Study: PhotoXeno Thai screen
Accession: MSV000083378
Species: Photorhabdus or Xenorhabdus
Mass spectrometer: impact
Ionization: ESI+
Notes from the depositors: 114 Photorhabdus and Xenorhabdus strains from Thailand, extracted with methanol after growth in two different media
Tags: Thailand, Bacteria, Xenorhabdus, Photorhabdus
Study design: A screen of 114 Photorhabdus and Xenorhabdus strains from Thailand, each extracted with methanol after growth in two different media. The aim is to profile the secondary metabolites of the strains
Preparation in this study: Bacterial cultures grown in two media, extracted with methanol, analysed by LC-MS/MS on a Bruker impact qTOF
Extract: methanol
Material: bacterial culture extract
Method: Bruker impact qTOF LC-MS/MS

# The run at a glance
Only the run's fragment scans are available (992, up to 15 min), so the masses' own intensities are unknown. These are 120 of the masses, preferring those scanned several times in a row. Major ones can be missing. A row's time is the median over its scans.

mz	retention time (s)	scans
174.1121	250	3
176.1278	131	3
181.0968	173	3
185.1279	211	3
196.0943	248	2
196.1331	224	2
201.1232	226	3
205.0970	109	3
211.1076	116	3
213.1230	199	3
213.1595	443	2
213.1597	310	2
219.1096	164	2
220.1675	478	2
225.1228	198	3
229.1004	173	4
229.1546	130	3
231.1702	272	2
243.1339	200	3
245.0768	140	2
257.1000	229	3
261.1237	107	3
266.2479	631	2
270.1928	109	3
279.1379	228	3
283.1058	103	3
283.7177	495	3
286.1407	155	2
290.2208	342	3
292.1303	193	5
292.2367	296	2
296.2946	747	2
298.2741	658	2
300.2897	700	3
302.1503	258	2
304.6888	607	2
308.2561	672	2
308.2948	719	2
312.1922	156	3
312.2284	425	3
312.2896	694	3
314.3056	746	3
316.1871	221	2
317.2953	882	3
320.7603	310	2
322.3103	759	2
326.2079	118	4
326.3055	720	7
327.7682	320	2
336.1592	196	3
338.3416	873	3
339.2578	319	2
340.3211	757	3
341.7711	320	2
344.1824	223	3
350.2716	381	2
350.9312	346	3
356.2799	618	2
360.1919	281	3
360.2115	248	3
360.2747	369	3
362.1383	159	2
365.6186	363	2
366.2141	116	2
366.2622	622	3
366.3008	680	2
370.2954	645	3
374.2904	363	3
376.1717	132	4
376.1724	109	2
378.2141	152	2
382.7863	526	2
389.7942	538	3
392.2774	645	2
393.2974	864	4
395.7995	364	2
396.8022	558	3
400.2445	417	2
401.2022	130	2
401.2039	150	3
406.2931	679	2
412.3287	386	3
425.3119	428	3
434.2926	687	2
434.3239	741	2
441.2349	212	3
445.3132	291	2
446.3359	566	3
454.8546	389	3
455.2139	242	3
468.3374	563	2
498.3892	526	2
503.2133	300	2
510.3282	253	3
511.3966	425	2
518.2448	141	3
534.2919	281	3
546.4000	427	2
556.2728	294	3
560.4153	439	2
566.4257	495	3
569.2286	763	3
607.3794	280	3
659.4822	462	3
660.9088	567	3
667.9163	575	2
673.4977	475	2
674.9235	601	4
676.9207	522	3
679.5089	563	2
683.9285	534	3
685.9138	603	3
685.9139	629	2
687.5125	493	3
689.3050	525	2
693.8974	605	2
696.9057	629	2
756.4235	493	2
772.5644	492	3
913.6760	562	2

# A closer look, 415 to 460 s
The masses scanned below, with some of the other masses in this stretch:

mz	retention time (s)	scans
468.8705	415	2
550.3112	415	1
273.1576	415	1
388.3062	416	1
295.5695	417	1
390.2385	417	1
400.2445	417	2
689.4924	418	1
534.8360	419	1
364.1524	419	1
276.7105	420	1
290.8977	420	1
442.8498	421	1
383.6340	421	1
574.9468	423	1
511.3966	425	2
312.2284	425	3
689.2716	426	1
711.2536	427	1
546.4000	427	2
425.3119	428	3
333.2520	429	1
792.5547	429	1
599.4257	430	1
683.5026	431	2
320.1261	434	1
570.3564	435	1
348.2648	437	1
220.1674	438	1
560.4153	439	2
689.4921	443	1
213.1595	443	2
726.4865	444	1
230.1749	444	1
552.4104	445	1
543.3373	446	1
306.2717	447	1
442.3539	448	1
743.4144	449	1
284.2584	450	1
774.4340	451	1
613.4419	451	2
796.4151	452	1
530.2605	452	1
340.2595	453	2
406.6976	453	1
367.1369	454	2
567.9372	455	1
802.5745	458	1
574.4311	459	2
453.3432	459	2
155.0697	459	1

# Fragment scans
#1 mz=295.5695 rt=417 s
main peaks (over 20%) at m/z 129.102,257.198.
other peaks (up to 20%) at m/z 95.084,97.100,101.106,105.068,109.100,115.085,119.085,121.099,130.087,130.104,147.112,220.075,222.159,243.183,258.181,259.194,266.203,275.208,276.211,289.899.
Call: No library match. No confident formula.

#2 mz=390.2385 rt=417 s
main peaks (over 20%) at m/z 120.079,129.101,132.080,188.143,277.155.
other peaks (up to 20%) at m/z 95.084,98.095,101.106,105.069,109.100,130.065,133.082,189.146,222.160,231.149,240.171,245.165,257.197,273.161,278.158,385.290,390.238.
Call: Best ion formula, uncertain: C21H32N3O4+. A better scan would help confirm this. Estimated probability 0.75.
Annotated peaks:
  m/z 95.084 C7H11+
  m/z 101.106 C5H13N2+
  m/z 105.069 C8H9+
  m/z 120.079 C8H10N+
  m/z 130.065 C9H8N+
  m/z 132.080 C9H10N+
  m/z 188.143 C13H18N+
  m/z 231.149 C14H19N2O+
  m/z 245.165 C15H21N2O+
  m/z 273.161 C16H21N2O2+
  m/z 390.238 C21H32N3O4+ precursor

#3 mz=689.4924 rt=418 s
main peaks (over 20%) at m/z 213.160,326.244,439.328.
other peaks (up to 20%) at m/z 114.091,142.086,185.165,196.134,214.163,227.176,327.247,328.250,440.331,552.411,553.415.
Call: C37H65N6O6+; most likely C37H64N6O6 as [M+H]+. No structure assigned. Estimated probability 0.71.
Ranked candidates for C37H64N6O6 [M+H]+:
  CNC(C(=O)NC(C(=O)N(C)C(C(=O)N(C)C(C(=O)N(C)C(C(=O)NCCc1ccc(O)cc1)C(C)C)C(C)C)C(C)C)C(C)C)C(C)C: 0.08
  CNC(C(=O)NC(C(=O)N(C)C(C(=O)N(C)C(C(=O)N(C)C(C(=O)NCC(O)c1ccccc1)C(C)C)C(C)C)C(C)C)C(C)C)C(C)C: 0.07
  CNC(C(=O)NC(C(=O)N(C)C(C(=O)N(C)C(C(=O)N(C)C(C(=O)NCCc1ccccc1O)C(C)C)C(C)C)C(C)C)C(C)C)C(C)C (in silico): 0.05
  CNC(C(=O)NC(C(=O)N(C)C(C(=O)N(C)C(C(=O)N(C)C(C(=O)NCCc1cccc(O)c1)C(C)C)C(C)C)C(C)C)C(C)C)C(C)C (in silico): 0.03
  none of these: 0.77
Annotated peaks:
  m/z 142.086 C7H12NO2+
  m/z 185.165 C10H21N2O+
  m/z 196.134 C11H18NO2+
  m/z 213.160 C11H21N2O2+

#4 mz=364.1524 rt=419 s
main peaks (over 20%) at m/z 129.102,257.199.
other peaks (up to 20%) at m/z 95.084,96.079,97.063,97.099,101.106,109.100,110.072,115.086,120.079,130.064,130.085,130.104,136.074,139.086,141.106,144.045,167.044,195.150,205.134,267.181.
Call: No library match. No confident formula. Fragments with one fitting formula: 115.086 C5H11N2O+, 101.106 C5H13N2+, 97.099 C7H13+.

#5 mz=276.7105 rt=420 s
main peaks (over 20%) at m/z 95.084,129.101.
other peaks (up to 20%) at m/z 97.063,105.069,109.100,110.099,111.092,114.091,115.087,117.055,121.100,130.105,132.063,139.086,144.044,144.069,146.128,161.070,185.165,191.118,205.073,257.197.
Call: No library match. No confident formula.

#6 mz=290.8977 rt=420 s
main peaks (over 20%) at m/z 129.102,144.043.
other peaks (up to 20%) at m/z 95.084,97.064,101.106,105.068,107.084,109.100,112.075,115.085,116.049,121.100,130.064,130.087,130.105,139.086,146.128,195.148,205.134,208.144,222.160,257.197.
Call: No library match. No confident formula.

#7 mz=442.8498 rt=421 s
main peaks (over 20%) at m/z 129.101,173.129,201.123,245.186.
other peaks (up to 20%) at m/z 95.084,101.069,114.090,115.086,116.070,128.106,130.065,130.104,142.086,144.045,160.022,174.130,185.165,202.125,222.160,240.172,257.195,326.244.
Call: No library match. No confident formula. Fragments with one fitting formula: 116.070 C5H10NO2+, 115.086 C5H11N2O+, 101.069 C4H9N2O+.

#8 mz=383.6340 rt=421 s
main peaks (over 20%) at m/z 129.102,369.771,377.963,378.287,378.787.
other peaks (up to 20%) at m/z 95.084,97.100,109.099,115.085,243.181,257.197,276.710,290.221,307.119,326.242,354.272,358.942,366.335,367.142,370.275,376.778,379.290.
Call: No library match. No confident formula. Fragments with one fitting formula: 115.085 C5H11N2O+, 97.100 C7H13+.

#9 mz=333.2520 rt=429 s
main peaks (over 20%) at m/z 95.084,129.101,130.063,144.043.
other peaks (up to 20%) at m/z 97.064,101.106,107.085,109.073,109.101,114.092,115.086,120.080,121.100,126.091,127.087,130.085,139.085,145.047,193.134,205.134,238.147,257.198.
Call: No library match. Candidate ion formulas, none certain: C20H33N2O2+, score 0.38. Fragments with one fitting formula: 115.086 C5H11N2O+, 101.106 C5H13N2+.

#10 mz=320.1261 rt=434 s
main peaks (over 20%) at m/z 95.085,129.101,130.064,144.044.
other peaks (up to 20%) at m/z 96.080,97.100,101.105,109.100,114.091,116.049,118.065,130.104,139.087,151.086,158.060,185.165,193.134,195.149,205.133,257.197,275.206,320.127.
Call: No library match. No confident formula. Fragments with one fitting formula: 139.087 C7H11N2O+, 97.100 C7H13+.

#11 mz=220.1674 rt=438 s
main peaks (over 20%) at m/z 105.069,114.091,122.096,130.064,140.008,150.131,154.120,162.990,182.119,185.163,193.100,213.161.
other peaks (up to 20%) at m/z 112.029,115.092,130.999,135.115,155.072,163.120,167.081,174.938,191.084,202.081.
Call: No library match. No confident formula. Fragments with one fitting formula: 122.096 C8H12N+.

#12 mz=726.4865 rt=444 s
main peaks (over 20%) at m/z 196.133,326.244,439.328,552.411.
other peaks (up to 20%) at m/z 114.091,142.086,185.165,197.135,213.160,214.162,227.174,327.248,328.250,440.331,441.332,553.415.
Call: C39H64N7O6+; most likely C39H63N7O6 as [M+H]+. No structure assigned. Estimated probability 0.81.
Ranked candidates for C39H63N7O6 [M+H]+:
  CNC(C(=O)NC(C(=O)N(C)C(C(=O)N(C)C(C(=O)N(C)C(C(=O)NCC(=O)c1c[nH]c2ccccc12)C(C)C)C(C)C)C(C)C)C(C)C)C(C)C (in silico): 0.15
  CC(C)C(N)C(=O)N(C)C(C(=O)N(C)C(C(=O)N(C)C(C(=O)N(C)C(C(=O)NCC(=O)c1c[nH]c2ccccc12)C(C)C)C(C)C)C(C)C)C(C)C (in silico): 0.03
  none of these: 0.82
Annotated peaks:
  m/z 142.086 C7H12NO2+
  m/z 185.165 C10H21N2O+
  m/z 196.133 C11H18NO2+
  m/z 213.160 C11H21N2O2+

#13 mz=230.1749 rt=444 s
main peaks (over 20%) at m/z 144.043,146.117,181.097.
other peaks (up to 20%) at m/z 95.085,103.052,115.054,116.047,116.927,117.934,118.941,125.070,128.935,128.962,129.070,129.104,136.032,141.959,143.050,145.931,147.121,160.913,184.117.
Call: Best ion formula, uncertain: C12H24NO3+. Much of the strong signal is not assigned to this ion.

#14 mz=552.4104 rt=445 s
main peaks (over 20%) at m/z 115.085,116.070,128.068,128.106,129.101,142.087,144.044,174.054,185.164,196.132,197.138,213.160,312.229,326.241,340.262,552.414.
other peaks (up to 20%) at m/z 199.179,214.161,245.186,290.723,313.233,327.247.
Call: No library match. No confident formula. Fragments with one fitting formula: 116.070 C5H10NO2+, 115.085 C5H11N2O+.

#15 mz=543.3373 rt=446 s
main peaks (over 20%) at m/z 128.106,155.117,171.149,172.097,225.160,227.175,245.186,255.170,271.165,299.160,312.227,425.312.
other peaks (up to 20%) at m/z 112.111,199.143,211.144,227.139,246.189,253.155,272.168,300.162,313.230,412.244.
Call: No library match. No confident formula. Fragments with one fitting formula: 112.111 C7H14N+.

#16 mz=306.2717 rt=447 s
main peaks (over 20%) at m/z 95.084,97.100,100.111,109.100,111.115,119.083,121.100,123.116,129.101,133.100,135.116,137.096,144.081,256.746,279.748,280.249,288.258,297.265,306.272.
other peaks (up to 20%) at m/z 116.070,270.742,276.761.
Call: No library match. No confident formula. Fragments with one fitting formula: 111.115 C8H15+, 100.111 C6H14N+, 97.100 C7H13+.

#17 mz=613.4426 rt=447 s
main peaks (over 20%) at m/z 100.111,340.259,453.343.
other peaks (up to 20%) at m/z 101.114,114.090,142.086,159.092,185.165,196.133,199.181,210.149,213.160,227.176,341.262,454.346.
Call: C34H57N6O4+; most likely C34H56N6O4 as [M+H]+. No structure assigned. Estimated probability 0.99. Likely class: Carboxylic acids and derivatives.
Ranked candidates for C34H56N6O4 [M+H]+:
  CC(C)C(NC(=O)C(C(C)C)N(C)C)C(=O)N(C)C(C(=O)N(C)C(C(=O)NCCc1c[nH]c2ccccc12)C(C)C)C(C)C (in silico): 0.15
  none of these: 0.85
Annotated peaks:
  m/z 100.111 C6H14N+
  m/z 185.165 C10H21N2O+
  m/z 199.181 C11H23N2O+
  m/z 210.149 C12H20NO2+

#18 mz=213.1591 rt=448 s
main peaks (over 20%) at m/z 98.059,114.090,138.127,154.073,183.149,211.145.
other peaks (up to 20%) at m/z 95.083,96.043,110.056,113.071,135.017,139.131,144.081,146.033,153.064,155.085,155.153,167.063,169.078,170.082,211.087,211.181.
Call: Best ion formula, uncertain: C11H21N2O2+. Estimated probability 0.57.
Annotated peaks:
  m/z 95.083 C7H11+
  m/z 96.043 C5H6NO+
  m/z 98.059 C5H8NO+
  m/z 113.071 C5H9N2O+
  m/z 114.090 C6H12NO+ (loss of C5H9NO)
  m/z 138.127 C9H16N+ (loss of C2H5NO2)
  m/z 155.153 C9H19N2+ (loss of C2H2O2)
  m/z 183.149 C10H19N2O+ (loss of CH2O)

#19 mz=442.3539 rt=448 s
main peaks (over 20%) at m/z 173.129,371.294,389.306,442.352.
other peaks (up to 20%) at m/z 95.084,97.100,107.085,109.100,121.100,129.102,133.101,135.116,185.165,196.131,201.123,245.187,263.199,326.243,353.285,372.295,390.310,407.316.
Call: Best ion formula, uncertain: C25H48NO5+. A better scan would help confirm this. Estimated probability 0.70.
Annotated peaks:
  m/z 95.084 C7H11+
  m/z 97.100 C7H13+
  m/z 107.085 C8H11+
  m/z 109.100 C8H13+
  m/z 121.100 C9H13+
  m/z 133.101 C10H13+
  m/z 135.116 C10H15+
  m/z 196.131 C11H18NO2+
  m/z 353.285 C25H37O+
  m/z 371.294 C25H39O2+
  m/z 389.306 C25H41O3+ (loss of 2 H2O + NH3)
  m/z 407.316 C25H43O4+ (loss of H2O + NH3)
  m/z 442.352 C25H48NO5+ precursor

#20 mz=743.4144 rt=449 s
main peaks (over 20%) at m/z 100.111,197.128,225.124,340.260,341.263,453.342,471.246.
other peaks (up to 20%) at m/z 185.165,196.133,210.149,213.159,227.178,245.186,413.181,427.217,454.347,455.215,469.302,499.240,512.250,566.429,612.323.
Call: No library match. No confident formula. Fragments with one fitting formula: 100.111 C6H14N+.

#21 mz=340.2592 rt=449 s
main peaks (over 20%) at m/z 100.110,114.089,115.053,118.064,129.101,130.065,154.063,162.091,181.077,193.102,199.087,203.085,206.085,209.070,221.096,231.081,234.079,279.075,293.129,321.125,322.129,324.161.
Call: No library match. No confident formula. Fragments with one fitting formula: 100.110 C6H14N+.

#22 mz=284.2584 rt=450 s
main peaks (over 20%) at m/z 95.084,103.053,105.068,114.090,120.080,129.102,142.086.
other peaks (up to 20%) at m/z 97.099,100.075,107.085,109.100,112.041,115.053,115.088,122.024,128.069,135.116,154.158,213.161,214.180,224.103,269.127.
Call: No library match. Candidate ion formulas, none certain: C17H34NO2+, score 0.33. Fragments with one fitting formula: 154.158 C10H20N+, 97.099 C7H13+.

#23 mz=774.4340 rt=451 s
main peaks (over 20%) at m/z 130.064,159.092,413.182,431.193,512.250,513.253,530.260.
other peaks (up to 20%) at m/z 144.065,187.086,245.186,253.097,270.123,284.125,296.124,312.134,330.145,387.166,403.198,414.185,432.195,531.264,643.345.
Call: C38H60N7O10+; most likely C38H59N7O10 as [M+H]+. No structure assigned. Estimated probability 0.80.
Annotated peaks:
  m/z 130.064 C9H8N+
  m/z 144.065 C6H10NO3+
  m/z 159.092 C10H11N2+
  m/z 187.086 C11H11N2O+
  m/z 530.260 C26H36N5O7+

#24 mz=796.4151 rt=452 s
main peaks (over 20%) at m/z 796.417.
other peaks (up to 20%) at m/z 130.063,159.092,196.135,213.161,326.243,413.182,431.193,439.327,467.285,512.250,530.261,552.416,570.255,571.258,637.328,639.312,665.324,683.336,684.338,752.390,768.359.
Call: Appears at about the same time as scan 23, and the two masses fit one molecule, C38H59N7O10, as [M+H]+ there and [M+Na]+ here. So this ion is probably C38H59N7NaO10+.
Annotated peaks:
  m/z 159.092 C10H11N2+
  m/z 796.417 C38H59N7NaO10+ precursor

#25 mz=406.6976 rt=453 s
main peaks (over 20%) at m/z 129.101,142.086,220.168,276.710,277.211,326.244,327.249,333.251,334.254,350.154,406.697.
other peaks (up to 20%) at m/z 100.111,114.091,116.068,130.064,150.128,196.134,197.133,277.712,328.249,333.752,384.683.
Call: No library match. No confident formula. Fragments with one fitting formula: 150.128 C10H16N+, 100.111 C6H14N+.

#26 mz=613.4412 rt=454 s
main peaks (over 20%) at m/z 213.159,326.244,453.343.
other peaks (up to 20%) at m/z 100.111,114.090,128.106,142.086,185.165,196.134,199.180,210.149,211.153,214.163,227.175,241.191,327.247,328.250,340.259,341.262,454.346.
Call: [M+H]+ of C34H56N6O4; a weak lead is CNC(C(=O)N(C)C(C(=O)N(C)C(C(=O)N(C)C(C(=O)NCCc1c[nH]c2ccccc12)C(C)C)C(C)C)C(C)C)C(C)C or something close to it. Estimated probability 0.51. Likely class: Carboxylic acids and derivatives.
Annotated peaks:
  m/z 142.086 C7H12NO2+
  m/z 185.165 C10H21N2O+
  m/z 210.149 C12H20NO2+
  m/z 213.159 C11H21N2O2+

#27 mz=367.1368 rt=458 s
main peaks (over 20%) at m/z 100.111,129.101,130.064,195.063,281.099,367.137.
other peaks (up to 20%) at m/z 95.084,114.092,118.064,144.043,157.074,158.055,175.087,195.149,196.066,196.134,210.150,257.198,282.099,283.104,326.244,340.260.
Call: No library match. Candidate ion formulas, none certain: C19H19N4O4+, score 0.08. Fragments with one fitting formula: 100.111 C6H14N+.

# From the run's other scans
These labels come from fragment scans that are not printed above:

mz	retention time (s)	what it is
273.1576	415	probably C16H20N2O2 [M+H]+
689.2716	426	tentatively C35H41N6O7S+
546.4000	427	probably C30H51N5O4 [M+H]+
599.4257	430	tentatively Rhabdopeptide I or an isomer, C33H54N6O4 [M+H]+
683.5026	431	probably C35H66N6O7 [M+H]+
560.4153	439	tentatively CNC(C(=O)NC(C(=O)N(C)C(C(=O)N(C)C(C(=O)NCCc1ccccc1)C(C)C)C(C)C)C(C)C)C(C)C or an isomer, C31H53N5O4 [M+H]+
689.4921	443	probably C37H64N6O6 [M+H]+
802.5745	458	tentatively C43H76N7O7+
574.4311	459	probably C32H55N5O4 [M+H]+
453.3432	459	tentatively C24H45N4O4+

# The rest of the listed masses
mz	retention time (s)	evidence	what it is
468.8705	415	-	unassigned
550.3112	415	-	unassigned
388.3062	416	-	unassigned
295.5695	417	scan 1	unassigned
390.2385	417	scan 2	tentatively C21H32N3O4+
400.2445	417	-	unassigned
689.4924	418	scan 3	probably C37H64N6O6 [M+H]+
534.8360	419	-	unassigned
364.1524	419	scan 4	unassigned
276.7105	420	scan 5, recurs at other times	unassigned (perhaps background, or a peak's tail)
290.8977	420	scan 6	unassigned
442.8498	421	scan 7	unassigned
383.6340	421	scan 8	unassigned
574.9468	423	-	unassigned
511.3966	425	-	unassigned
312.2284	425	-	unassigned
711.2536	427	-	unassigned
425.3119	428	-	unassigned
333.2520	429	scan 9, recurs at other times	unassigned (perhaps background, or a peak's tail)
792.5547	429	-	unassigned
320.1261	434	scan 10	unassigned
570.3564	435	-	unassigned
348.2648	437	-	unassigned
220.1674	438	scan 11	unassigned
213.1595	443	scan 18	tentatively C11H21N2O2+
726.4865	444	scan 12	probably C39H63N7O6 [M+H]+
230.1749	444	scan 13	tentatively C12H24NO3+ (the spectrum may be mixed)
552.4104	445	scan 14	unassigned
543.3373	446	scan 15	unassigned
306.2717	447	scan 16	unassigned
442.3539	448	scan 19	tentatively C25H48NO5+
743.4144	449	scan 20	unassigned
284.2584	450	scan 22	unassigned
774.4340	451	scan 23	probably C38H59N7O10 [M+H]+
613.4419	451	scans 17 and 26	tentatively CNC(C(=O)N(C)C(C(=O)N(C)C(C(=O)N(C)C(C(=O)NCCc1c[nH]c2ccccc12)C(C)C)C(C)C)C(C)C)C(C)C or an isomer, C34H56N6O4 [M+H]+
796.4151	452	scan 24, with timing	probably [M+Na]+ of the molecule that gives 774.4340 (C38H59N7O10)
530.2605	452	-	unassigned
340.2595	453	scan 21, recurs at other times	unassigned (perhaps background, or a peak's tail)
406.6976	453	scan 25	unassigned
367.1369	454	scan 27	unassigned
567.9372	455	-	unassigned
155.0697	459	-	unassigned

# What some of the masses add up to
- At 451 s, 2 masses probably come from one molecule, C38H59N7O10: 774.4340 [M+H]+ and 796.4151 [M+Na]+.